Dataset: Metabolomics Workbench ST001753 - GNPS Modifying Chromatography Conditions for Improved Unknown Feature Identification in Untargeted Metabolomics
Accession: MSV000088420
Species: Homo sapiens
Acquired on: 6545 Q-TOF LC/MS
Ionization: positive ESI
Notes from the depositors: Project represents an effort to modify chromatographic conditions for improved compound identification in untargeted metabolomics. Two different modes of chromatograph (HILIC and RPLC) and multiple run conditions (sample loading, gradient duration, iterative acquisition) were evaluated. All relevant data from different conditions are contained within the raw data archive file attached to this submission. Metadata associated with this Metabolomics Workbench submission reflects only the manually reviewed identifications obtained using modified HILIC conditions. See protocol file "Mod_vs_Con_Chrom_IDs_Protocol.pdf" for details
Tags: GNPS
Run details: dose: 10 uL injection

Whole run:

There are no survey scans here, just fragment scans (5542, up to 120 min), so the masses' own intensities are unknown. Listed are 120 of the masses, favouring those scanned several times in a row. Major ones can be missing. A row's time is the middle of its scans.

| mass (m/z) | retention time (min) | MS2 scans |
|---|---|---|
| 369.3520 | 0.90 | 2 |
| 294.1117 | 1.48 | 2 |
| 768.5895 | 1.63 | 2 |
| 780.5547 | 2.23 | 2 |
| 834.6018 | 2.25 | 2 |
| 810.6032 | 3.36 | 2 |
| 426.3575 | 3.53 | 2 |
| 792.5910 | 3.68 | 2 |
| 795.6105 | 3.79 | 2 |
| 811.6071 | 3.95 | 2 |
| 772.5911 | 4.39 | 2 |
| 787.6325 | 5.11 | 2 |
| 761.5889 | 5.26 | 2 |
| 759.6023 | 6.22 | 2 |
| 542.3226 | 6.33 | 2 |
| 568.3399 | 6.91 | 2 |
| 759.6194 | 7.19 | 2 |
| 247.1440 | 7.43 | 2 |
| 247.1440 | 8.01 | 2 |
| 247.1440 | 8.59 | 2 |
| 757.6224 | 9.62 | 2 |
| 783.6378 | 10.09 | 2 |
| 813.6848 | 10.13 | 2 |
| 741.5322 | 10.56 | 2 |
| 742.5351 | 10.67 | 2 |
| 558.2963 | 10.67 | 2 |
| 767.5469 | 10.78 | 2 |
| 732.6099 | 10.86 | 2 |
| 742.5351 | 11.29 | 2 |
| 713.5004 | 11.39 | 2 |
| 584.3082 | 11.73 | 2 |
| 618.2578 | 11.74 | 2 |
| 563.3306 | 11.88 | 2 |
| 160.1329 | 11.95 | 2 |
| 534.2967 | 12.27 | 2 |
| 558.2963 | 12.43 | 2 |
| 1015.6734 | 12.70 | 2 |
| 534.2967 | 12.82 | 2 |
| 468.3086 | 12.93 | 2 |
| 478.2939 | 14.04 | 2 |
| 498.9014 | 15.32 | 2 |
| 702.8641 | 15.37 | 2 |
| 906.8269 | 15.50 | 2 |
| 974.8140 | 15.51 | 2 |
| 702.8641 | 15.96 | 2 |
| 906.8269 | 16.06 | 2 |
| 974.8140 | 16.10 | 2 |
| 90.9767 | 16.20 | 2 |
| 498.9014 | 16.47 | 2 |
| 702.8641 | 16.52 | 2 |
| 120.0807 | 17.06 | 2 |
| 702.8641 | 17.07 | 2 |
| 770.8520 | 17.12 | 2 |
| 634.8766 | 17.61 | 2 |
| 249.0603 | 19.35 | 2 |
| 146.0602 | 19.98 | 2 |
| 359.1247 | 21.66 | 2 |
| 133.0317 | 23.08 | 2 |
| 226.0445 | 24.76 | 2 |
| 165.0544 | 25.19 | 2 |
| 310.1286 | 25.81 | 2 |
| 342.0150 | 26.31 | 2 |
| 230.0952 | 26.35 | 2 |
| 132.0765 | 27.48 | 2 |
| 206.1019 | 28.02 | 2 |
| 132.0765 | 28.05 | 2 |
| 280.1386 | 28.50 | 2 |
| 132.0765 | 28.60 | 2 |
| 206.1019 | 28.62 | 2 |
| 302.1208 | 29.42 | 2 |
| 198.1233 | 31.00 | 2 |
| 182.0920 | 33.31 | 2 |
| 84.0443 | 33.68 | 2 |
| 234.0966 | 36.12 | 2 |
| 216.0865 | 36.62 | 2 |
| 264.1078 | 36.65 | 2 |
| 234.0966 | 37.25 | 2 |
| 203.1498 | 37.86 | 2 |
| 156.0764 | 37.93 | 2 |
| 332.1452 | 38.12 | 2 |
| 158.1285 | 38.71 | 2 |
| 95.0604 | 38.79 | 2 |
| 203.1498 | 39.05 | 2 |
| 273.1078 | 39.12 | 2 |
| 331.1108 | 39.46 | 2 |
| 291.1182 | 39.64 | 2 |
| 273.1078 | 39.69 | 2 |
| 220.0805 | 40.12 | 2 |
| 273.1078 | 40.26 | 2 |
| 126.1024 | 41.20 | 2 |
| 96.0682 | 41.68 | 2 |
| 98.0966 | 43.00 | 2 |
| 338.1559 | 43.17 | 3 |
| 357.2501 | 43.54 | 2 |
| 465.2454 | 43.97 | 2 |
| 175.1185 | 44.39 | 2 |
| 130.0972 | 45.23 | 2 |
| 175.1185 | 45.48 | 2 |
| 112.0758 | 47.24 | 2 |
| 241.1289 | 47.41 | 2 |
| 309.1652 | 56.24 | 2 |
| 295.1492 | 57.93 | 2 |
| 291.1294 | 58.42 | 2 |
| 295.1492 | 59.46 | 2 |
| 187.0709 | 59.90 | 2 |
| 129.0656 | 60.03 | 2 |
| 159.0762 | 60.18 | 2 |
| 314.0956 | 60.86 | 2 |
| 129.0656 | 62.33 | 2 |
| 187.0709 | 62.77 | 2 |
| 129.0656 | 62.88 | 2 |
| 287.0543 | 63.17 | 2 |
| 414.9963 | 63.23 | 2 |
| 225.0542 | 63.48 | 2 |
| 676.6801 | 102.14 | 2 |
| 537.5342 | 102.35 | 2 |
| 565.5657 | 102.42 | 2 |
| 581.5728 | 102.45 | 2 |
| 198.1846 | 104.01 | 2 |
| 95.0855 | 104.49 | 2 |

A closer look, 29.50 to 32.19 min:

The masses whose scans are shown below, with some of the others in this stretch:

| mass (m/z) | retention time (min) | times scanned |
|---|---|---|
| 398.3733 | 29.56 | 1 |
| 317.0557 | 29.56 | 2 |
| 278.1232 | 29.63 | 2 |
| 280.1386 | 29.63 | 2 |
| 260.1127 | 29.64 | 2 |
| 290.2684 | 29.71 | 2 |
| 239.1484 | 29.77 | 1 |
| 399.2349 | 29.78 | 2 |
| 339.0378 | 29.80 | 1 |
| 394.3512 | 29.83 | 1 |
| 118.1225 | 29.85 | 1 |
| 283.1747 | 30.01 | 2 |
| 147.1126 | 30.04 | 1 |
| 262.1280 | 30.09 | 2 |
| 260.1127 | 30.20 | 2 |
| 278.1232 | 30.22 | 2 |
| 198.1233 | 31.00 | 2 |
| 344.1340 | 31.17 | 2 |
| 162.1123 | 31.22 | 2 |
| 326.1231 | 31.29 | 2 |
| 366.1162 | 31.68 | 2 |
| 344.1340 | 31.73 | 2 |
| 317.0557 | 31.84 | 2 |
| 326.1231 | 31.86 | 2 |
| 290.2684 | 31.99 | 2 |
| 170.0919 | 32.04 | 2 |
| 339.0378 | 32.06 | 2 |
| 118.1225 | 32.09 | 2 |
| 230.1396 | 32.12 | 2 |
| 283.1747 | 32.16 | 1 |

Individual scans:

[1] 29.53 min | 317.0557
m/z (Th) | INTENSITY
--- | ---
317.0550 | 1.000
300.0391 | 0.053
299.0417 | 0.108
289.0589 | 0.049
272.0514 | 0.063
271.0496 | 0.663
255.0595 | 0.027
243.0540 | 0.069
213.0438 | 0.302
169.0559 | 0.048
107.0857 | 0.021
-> Neutral losses: CH2O2 to 271.0496, C2H2O3 to 243.0540.

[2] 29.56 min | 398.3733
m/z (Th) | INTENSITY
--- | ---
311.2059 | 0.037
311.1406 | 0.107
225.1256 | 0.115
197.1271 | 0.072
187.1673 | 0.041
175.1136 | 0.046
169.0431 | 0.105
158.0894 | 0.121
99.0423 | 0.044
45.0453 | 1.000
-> Ranked ion formulas (unconfirmed): C23H48N3O2+ 0.18.

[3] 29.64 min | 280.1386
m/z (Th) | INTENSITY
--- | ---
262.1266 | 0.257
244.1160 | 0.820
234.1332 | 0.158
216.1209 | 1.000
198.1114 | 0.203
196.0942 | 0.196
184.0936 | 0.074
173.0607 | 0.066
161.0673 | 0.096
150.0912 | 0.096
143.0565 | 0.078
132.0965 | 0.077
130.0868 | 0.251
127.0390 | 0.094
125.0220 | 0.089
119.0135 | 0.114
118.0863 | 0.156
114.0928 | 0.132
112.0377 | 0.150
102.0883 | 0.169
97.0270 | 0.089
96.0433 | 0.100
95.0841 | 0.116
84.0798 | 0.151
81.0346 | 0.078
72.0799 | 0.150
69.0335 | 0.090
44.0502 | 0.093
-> Likely formula C11H21NO7 ([M+H]+, ion C11H22NO7+). Confidence 0.94. Class: Carboxylic acids and derivatives.
Structure candidates for C11H21NO7 [M+H]+, most likely first: 0.22 CC(C)C(NCC(=O)C(O)C(O)C(O)CO)C(=O)O; 0.20 N-(1-Deoxy-1-fructosyl)valine, CC(C)C(NCC1(O)OC(CO)C(O)C1O)C(=O)O; 0.19 N-(1-deoxy-fructopyranos-1-yl)-valine betaine, CC(C)C(NCC1(O)OCC(O)C(O)C1O)C(=O)O; 0.08 CC(C)C(NC(C=O)C(O)C(O)C(O)CO)C(=O)O; 0.31 something else
Peak assignments: 262.1266 = C11H20NO6+ (H2O lost); 244.1160 = C11H18NO5+ (2 H2O lost); 234.1332 = C10H20NO5+ (CH2O2 lost); 198.1114 = C10H16NO3+; 150.0912 = C9H12NO+; 130.0868 = C6H12NO2+; 127.0390 = C6H7O3+; 125.0220 = C6H5O3+; 118.0863 = C5H12NO2+; 96.0433 = C5H6NO+; 95.0841 = C7H11+; 84.0798 = C5H10N+; 81.0346 = C5H5O+; 72.0799 = C4H10N+; 69.0335 = C4H5O+; 44.0502 = C2H6N+

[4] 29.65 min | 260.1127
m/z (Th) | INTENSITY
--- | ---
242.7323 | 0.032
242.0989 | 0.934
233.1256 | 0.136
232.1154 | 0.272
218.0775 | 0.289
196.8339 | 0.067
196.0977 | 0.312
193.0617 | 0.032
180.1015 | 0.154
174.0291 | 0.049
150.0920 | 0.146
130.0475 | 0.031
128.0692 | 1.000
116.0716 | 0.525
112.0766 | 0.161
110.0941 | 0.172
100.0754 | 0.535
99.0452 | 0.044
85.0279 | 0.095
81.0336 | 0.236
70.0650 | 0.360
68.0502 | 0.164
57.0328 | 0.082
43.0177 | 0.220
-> The ion is C11H18NO6+. Confidence 1.00.
Structure candidates for C11H19NO7 [M+H-H2O]+, most likely first: 0.34 O=C(CN1CCCC1C(=O)O)C(O)C(O)C(O)CO; 0.08 N-(1-Deoxy-1-fructosyl)proline, O=C(O)C1CCCN1CC1(O)OC(CO)C(O)C1O; 0.58 something else
Peak assignments: 196.0977 = C10H14NO3+ (CH2O2 + H2O lost); 180.1015 = C10H14NO2+ (CH4O4 lost); 150.0920 = C9H12NO+; 116.0716 = C5H10NO2+; 112.0766 = C6H10NO+; 100.0754 = C5H10NO+; 99.0452 = C5H7O2+; 85.0279 = C4H5O2+; 81.0336 = C5H5O+; 70.0650 = C4H8N+; 68.0502 = C4H6N+; 57.0328 = C3H5O+; 43.0177 = C2H3O+

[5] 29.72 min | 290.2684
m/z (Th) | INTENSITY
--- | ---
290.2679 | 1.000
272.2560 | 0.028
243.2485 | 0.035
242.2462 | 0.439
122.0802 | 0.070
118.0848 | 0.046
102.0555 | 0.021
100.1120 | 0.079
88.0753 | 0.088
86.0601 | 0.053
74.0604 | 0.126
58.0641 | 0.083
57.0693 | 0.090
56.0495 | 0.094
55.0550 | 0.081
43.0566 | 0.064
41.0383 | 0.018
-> Tentatively N,N-bis(2-hydroxyethyl)dodecan-1-amine oxide, CCCCCCCCCCCC[N+]([O-])(CCO)CCO or a related isomer (C16H35NO3, [M+H]+). Confidence 0.51.
Structure candidates for C16H35NO3 [M+H]+, most likely first: 0.30 N,N-bis(2-hydroxyethyl)dodecan-1-amine oxide, CCCCCCCCCCCC[N+]([O-])(CCO)CCO; 0.70 something else
Peak assignments: 290.2679 = C16H36NO3+ precursor; 272.2560 = C16H34NO2+ (H2O lost); 242.2462 = C15H32NO+ (CH4O2 lost); 122.0802 = C4H12NO3+; 102.0555 = C4H8NO2+; 100.1120 = C6H14N+; 88.0753 = C4H10NO+; 86.0601 = C4H8NO+; 74.0604 = C3H8NO+; 58.0641 = C3H8N+; 57.0693 = C4H9+; 56.0495 = C3H6N+; 55.0550 = C4H7+; 41.0383 = C3H5+

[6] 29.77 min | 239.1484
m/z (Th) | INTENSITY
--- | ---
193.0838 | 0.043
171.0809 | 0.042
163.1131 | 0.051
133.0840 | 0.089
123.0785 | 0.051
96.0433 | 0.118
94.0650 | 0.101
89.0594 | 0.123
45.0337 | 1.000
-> Likely formula C10H22O6 ([M+H]+, ion C10H23O6+). This scan alone may not settle the call. Confidence 0.92.
Structure candidates for C10H22O6 [M+H]+, most likely first: 0.46 pentaethylene glycol, OCCOCCOCCOCCOCCO; 0.54 something else
Peak assignments: 89.0594 = C4H9O2+; 45.0337 = C2H5O+

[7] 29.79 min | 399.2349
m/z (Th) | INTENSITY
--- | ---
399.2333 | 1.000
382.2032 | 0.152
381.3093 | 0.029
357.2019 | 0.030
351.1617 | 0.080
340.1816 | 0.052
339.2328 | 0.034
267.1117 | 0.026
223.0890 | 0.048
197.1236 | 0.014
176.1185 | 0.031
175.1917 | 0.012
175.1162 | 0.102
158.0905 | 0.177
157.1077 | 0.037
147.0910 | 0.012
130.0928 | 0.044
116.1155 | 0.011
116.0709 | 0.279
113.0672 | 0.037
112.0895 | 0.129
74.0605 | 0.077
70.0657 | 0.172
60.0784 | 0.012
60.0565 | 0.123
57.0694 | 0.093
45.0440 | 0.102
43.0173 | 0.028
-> Likely formula C17H30N6O5 ([M+H]+, ion C17H31N6O5+). Confidence 0.82.
Peak assignments: 399.2333 = C17H31N6O5+ precursor; 197.1236 = C5H17N4O4+; 175.1917 = C8H23N4+; 157.1077 = C6H13N4O+; 147.0910 = C9H11N2+; 116.0709 = C5H10NO2+; 74.0605 = C3H8NO+; 70.0657 = C4H8N+; 57.0694 = C4H9+; 43.0173 = C2H3O+

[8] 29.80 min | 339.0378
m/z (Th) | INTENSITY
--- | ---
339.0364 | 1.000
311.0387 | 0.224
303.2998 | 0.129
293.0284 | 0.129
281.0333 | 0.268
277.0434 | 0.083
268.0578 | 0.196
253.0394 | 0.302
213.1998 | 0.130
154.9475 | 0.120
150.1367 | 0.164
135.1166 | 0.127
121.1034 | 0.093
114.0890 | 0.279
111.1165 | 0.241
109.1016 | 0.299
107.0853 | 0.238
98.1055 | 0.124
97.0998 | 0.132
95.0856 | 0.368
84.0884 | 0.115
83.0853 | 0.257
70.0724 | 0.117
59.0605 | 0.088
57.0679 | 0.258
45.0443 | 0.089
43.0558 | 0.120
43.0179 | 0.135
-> Neutral losses: C3H2O3 to 253.0394. Small ions: 135.1166 C10H15+, 111.1165 C8H15+, 109.1016 C8H13+, 107.0853 C8H11+, 95.0856 C7H11+, 83.0853 C6H11+, 59.0605 C2H7N2+, 43.0179 C2H3O+.

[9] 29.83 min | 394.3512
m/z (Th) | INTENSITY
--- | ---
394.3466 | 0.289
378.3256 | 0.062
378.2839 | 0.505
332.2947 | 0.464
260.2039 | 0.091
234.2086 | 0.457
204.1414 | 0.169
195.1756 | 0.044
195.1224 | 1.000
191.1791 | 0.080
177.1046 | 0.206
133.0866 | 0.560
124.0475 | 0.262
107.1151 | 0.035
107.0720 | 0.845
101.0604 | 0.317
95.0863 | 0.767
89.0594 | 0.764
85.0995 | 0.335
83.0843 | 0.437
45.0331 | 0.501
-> Tentative composition C21H48NO5+. This scan alone may not settle the call. Confidence 0.64.
Peak assignments: 195.1756 = C13H23O+; 195.1224 = C8H19O5+; 191.1791 = C14H23+; 101.0604 = C5H9O2+; 95.0863 = C7H11+; 83.0843 = C6H11+; 45.0331 = C2H5O+

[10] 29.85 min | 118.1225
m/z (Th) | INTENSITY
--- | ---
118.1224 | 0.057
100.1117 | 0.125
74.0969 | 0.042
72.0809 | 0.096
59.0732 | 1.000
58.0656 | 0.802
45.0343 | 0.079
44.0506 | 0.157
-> Likely N,N-Diethylethanolamine, CCN(CC)CCO (C6H15NO, [M+H]+). Confidence 0.80.
Structure candidates for C6H15NO [M+H]+, most likely first: 0.80 N,N-Diethylethanolamine, CCN(CC)CCO; 0.20 something else
Peak assignments: 118.1224 = C6H16NO+ precursor; 100.1117 = C6H14N+ (H2O lost); 74.0969 = C4H12N+ (C2H4O lost); 72.0809 = C4H10N+ (C2H6O lost); 58.0656 = C3H8N+ (C3H8O lost); 45.0343 = C2H5O+ (C4H11N lost); 44.0506 = C2H6N+ (C4H10O lost)

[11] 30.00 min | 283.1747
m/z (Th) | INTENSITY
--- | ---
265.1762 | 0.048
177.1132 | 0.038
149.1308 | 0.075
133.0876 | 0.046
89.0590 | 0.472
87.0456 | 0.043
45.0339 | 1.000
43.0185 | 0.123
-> [M+H]+ of C12H26O7; best candidate, uncertain: Hexaethylene glycol, OCCOCCOCCOCCOCCOCCO. Confidence 0.67.
Structure candidates for C12H26O7 [M+H]+, most likely first: 0.67 Hexaethylene glycol, OCCOCCOCCOCCOCCOCCO; 0.33 something else
Peak assignments: 89.0590 = C4H9O2+; 45.0339 = C2H5O+; 43.0185 = C2H3O+

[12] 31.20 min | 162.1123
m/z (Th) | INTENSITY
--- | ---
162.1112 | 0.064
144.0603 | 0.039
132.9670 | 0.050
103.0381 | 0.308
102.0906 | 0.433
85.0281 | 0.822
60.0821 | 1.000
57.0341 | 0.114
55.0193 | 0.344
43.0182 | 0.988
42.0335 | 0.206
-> The ion is C7H16NO3+. Confidence 1.00. Class: Organonitrogen compounds.
Peak assignments: 162.1112 = C7H16NO3+ precursor; 103.0381 = C4H7O3+ (C3H9N lost); 102.0906 = C5H12NO+ (C2H4O2 lost); 85.0281 = C4H5O2+; 57.0341 = C3H5O+; 43.0182 = C2H3O+; 42.0335 = C2H4N+

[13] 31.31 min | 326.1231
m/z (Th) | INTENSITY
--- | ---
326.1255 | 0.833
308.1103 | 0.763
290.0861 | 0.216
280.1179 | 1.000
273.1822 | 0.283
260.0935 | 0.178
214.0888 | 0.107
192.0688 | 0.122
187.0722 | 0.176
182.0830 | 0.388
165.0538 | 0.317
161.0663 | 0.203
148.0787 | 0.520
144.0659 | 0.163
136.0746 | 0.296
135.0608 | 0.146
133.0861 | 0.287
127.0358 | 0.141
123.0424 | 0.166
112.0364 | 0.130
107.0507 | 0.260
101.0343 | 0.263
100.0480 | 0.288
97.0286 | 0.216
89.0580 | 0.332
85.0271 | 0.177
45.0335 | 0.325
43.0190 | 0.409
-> The ion is C15H20NO7+. Confidence 0.93.
Peak assignments: 326.1255 = C15H20NO7+ precursor; 308.1103 = C15H18NO6+ (H2O lost); 280.1179 = C14H18NO5+ (CH2O2 lost); 260.0935 = C14H14NO4+; 165.0538 = C9H9O3+; 144.0659 = C6H10NO3+; 136.0746 = C8H10NO+; 133.0861 = C6H13O3+; 97.0286 = C5H5O2+; 85.0271 = C4H5O2+; 45.0335 = C2H5O+; 43.0190 = C2H3O+

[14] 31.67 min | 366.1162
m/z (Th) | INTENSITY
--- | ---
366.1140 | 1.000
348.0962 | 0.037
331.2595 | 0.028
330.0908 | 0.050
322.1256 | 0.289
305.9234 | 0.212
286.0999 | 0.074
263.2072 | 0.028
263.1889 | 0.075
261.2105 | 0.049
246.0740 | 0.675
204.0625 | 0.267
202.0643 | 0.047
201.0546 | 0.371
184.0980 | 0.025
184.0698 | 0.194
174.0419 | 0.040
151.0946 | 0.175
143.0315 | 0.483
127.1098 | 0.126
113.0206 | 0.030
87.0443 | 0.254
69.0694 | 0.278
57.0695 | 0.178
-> Tentative composition C15H21NNaO8+. Confidence 0.59.
Peak assignments: 366.1140 = C15H21NNaO8+ precursor; 322.1256 = C14H21NNaO6+ (CO2 lost); 204.0625 = C9H11NNaO3+; 201.0546 = C12H9O3+; 143.0315 = C4H8NaO4+; 113.0206 = C3H6NaO3+; 87.0443 = C4H7O2+; 69.0694 = C5H9+; 57.0695 = C4H9+

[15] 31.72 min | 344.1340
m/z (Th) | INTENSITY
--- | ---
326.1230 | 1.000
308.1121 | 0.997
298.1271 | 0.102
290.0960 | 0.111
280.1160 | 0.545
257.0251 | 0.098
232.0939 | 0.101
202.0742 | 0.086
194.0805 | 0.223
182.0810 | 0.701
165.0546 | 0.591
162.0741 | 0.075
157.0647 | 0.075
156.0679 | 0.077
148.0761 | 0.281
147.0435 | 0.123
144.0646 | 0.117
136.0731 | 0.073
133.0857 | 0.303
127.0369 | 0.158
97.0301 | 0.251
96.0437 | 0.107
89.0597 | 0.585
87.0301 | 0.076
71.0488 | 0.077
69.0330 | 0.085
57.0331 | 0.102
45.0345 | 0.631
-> Tentatively N-Fructosyl tyrosine, O=C(O)C(Cc1ccc(O)cc1)NCC1(O)OC(CO)C(O)C1O or a related isomer (C15H21NO8, [M+H]+). Confidence 0.54. Class: Carboxylic acids and derivatives.
Structure candidates for C15H21NO8 [M+H]+, most likely first: 0.06 N-Fructosyl tyrosine, O=C(O)C(Cc1ccc(O)cc1)NCC1(O)OC(CO)C(O)C1O; 0.04 N-(1-deoxy-fructopyranos-1-yl)-tyrosine betaine, O=C(O)C(Cc1ccc(O)cc1)NCC1(O)OCC(O)C(O)C1O; 0.90 something else
Peak assignments: 326.1230 = C15H20NO7+ (H2O lost); 308.1121 = C15H18NO6+ (2 H2O lost); 298.1271 = C14H20NO6+ (CH2O2 lost); 280.1160 = C14H18NO5+ (CH2O2 + H2O lost); 194.0805 = C10H12NO3+; 182.0810 = C9H12NO3+; 165.0546 = C9H9O3+; 157.0647 = C11H9O+; 148.0761 = C9H10NO+; 147.0435 = C9H7O2+; 144.0646 = C6H10NO3+; 133.0857 = C6H13O3+; 96.0437 = C5H6NO+; 89.0597 = C4H9O2+; 71.0488 = C4H7O+; 69.0330 = C4H5O+; 57.0331 = C3H5O+; 45.0345 = C2H5O+

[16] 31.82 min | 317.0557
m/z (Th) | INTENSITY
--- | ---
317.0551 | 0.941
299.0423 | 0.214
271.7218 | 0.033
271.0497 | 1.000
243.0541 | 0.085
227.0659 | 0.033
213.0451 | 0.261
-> Neutral losses: CH2O2 to 271.0497. Ranked ion formulas (unconfirmed): C13H14N2NaO4S+ 0.14; C10H13N4O6S+ 0.13.

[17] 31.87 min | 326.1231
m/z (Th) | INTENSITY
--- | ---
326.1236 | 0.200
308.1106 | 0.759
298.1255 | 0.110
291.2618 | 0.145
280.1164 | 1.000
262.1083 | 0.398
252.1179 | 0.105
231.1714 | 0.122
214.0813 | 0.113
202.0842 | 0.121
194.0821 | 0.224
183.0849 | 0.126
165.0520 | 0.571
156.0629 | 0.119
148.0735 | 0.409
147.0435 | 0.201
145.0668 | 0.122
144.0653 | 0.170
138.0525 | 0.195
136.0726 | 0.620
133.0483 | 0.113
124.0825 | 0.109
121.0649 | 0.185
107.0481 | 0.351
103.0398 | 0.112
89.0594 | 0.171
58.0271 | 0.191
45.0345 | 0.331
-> Likely formula C15H19NO7 ([M+H]+, ion C15H20NO7+). Confidence 0.90.
Structure candidates, most likely first: 0.08 O=C(O)CCCC(NC(Cc1ccc(O)cc1)C(=O)O)C(=O)O as [M+H]+; 0.07 N-(1-deoxy-fructopyranos-1-yl)-tyrosine betaine, O=C(O)C(Cc1ccc(O)cc1)NCC1(O)OCC(O)C(O)C1O as [M+H-H2O]+; 0.05 N-Fructosyl tyrosine, O=C(O)C(Cc1ccc(O)cc1)NCC1(O)OC(CO)C(O)C1O as [M+H-H2O]+; 0.05 O=C(O)C(Cc1ccc(O)cc1)NCC(=O)C(O)C(O)C(O)CO as [M+H-H2O]+; 0.75 something else
Peak assignments: 326.1236 = C15H20NO7+ precursor; 308.1106 = C15H18NO6+ (H2O lost); 280.1164 = C14H18NO5+ (CH2O2 lost); 262.1083 = C14H16NO4+ (CH2O2 + H2O lost); 194.0821 = C10H12NO3+; 183.0849 = C6H15O6+; 147.0435 = C9H7O2+; 144.0653 = C6H10NO3+; 133.0483 = C5H9O4+; 121.0649 = C8H9O+; 107.0481 = C7H7O+; 103.0398 = C4H7O3+; 89.0594 = C4H9O2+; 45.0345 = C2H5O+

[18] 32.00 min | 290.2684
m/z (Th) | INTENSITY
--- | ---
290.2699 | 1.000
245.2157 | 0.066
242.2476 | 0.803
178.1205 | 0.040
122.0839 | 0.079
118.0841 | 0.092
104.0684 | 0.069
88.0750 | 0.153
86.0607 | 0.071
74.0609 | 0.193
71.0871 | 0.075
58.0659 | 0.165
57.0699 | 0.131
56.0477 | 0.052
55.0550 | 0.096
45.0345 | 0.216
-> Tentatively N,N-bis(2-hydroxyethyl)dodecan-1-amine oxide, CCCCCCCCCCCC[N+]([O-])(CCO)CCO or a related isomer (C16H35NO3, [M+H]+). Confidence 0.51.
Structure candidates for C16H35NO3 [M+H]+, most likely first: 0.30 N,N-bis(2-hydroxyethyl)dodecan-1-amine oxide, CCCCCCCCCCCC[N+]([O-])(CCO)CCO; 0.70 something else
Peak assignments: 290.2699 = C16H36NO3+ precursor; 242.2476 = C15H32NO+ (CH4O2 lost); 88.0750 = C4H10NO+; 86.0607 = C4H8NO+; 74.0609 = C3H8NO+; 58.0659 = C3H8N+; 57.0699 = C4H9+; 55.0550 = C4H7+; 45.0345 = C2H5O+

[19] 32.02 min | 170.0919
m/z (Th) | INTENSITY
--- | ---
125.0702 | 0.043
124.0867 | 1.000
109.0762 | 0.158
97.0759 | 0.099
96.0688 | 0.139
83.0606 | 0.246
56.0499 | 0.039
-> Likely 1-Methyl-L-histidine, Cn1cnc(CC(N)C(=O)O)c1 (C7H11N3O2, [M+H]+). Confidence 0.88.
Structure candidates for C7H11N3O2 [M+H]+, most likely first: 0.88 1-Methyl-L-histidine, Cn1cnc(CC(N)C(=O)O)c1; 0.12 something else
Peak assignments: 125.0702 = C6H9N2O+ (CH3NO lost); 124.0867 = C6H10N3+ (CH2O2 lost); 109.0762 = C6H9N2+ (CH3NO2 lost); 97.0759 = C5H9N2+ from *Cc1cn(C)cn1; 83.0606 = C4H7N2+ from *c1cn(C)cn1

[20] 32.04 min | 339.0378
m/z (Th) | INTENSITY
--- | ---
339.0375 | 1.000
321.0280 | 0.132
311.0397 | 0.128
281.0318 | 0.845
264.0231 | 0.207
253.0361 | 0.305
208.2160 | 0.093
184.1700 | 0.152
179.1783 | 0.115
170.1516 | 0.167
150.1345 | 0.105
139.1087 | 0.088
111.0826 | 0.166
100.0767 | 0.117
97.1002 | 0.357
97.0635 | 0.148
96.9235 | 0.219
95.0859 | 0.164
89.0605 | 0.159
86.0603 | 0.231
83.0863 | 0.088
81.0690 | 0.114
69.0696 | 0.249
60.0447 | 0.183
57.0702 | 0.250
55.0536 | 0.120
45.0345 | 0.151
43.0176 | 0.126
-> Neutral losses: H2O to 321.0280, C3H2O3 to 253.0361. Small ions: 100.0767 C5H10NO+, 97.1002 C7H13+, 95.0859 C7H11+, 89.0605 C4H9O2+, 86.0603 C4H8NO+, 83.0863 C6H11+, 69.0696 C5H9+, 60.0447 C2H6NO+, 57.0702 C4H9+, 55.0536 C4H7+, 45.0345 C2H5O+, 43.0176 C2H3O+. Commonly read as 89.0605 (polyethylene glycol unit), though other structures fit.

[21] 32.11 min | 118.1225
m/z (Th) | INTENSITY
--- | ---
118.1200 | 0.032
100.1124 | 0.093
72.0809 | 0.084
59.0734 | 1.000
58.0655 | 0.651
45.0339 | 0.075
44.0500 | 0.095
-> Likely N,N-Diethylethanolamine, CCN(CC)CCO (C6H15NO, [M+H]+). Confidence 0.79.
Structure candidates for C6H15NO [M+H]+, most likely first: 0.79 N,N-Diethylethanolamine, CCN(CC)CCO; 0.21 something else
Peak assignments: 100.1124 = C6H14N+ (H2O lost); 72.0809 = C4H10N+ (C2H6O lost); 58.0655 = C3H8N+ (C3H8O lost); 45.0339 = C2H5O+ (C4H11N lost); 44.0500 = C2H6N+ (C4H10O lost)

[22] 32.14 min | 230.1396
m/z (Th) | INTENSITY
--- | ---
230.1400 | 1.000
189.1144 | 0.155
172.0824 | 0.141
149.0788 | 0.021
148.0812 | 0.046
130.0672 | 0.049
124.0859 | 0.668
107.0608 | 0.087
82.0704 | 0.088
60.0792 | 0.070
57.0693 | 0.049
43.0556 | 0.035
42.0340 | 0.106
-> Tentative composition C12H16N5+. Confidence 0.67.
Peak assignments: 230.1400 = C12H16N5+ precursor; 189.1144 = C10H13N4+ (C2H3N lost); 124.0859 = C6H10N3+; 107.0608 = C6H7N2+; 57.0693 = C4H9+; 42.0340 = C2H4N+

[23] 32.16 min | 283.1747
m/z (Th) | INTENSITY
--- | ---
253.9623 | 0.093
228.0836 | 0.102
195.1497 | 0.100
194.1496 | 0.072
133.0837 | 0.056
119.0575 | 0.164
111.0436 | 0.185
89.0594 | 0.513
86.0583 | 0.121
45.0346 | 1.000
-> Small ions: 89.0594 C4H9O2+, 45.0346 C2H5O+. Commonly read as 89.0594 (polyethylene glycol unit), though other structures fit. Ranked ion formulas (unconfirmed): C13H23N4O3+ 0.09.

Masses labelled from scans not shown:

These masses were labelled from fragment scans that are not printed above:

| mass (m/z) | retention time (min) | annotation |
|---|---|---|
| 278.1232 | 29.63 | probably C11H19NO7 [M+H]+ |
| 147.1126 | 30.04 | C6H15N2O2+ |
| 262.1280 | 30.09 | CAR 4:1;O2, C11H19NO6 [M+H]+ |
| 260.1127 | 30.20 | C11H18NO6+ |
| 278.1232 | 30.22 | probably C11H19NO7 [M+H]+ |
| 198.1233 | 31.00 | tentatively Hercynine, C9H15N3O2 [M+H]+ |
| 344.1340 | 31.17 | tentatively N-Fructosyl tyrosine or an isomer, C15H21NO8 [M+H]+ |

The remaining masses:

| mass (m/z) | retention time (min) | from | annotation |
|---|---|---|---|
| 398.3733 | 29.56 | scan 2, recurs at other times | unknown (perhaps background, or a peak's tail) |
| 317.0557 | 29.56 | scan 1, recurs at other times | unknown (perhaps background, or a peak's tail) |
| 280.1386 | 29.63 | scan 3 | probably C11H21NO7 [M+H]+ |
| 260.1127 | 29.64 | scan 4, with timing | probably [M+H-H2O]+ of the molecule that gives 278.1232 (C11H19NO7) |
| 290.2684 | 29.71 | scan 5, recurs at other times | tentatively N,N-bis(2-hydroxyethyl)dodecan-1-amine oxide or an isomer, C16H35NO3 [M+H]+, usually a lab contaminant (perhaps background, or a peak's tail) |
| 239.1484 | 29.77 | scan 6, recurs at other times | probably C10H22O6 [M+H]+ (perhaps background, or a peak's tail) |
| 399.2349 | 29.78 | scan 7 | probably C17H30N6O5 [M+H]+ |
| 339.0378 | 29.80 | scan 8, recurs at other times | unknown (perhaps background, or a peak's tail) |
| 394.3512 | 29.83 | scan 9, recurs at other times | tentatively C21H48NO5+ (perhaps background, or a peak's tail) |
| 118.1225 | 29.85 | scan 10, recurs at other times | likely N,N-Diethylethanolamine, C6H15NO [M+H]+, usually a lab contaminant (perhaps background, or a peak's tail) |
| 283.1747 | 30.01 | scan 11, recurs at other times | tentatively Hexaethylene glycol, C12H26O7 [M+H]+, usually a lab contaminant (perhaps background, or a peak's tail) |
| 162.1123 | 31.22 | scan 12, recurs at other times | C7H16NO3+ (perhaps background, or a peak's tail) |
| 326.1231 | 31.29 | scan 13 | C15H20NO7+ |
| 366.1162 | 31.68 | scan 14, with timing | probably [M+Na]+ of the molecule that gives 344.1340 (tentatively N-Fructosyl tyrosine or an isomer) |
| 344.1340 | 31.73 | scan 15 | tentatively N-Fructosyl tyrosine or an isomer, C15H21NO8 [M+H]+ |
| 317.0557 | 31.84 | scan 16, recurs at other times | unknown (perhaps background, or a peak's tail) |
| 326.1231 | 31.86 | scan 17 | probably C15H19NO7 [M+H]+ |
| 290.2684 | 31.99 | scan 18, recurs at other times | tentatively N,N-bis(2-hydroxyethyl)dodecan-1-amine oxide or an isomer, C16H35NO3 [M+H]+, usually a lab contaminant (perhaps background, or a peak's tail) |
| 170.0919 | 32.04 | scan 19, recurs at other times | likely 1-Methyl-L-histidine, C7H11N3O2 [M+H]+ (perhaps background, or a peak's tail) |
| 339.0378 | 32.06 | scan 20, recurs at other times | unknown (perhaps background, or a peak's tail) |
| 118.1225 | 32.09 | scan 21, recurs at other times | likely N,N-Diethylethanolamine, C6H15NO [M+H]+, usually a lab contaminant (perhaps background, or a peak's tail) |
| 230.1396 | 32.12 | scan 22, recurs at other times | tentatively C12H16N5+ (perhaps background, or a peak's tail) |
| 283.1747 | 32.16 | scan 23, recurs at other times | unknown (perhaps background, or a peak's tail) |

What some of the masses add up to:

- At 29.63 min, 2 masses probably come from one molecule, C11H19NO7: 278.1232 [M+H]+ and 260.1127 [M+H-H2O]+.
- At 31.73 min, 2 masses probably come from one molecule, tentatively N-Fructosyl tyrosine or an isomer (C15H21NO8): 344.1340 [M+H]+ and 366.1162 [M+Na]+.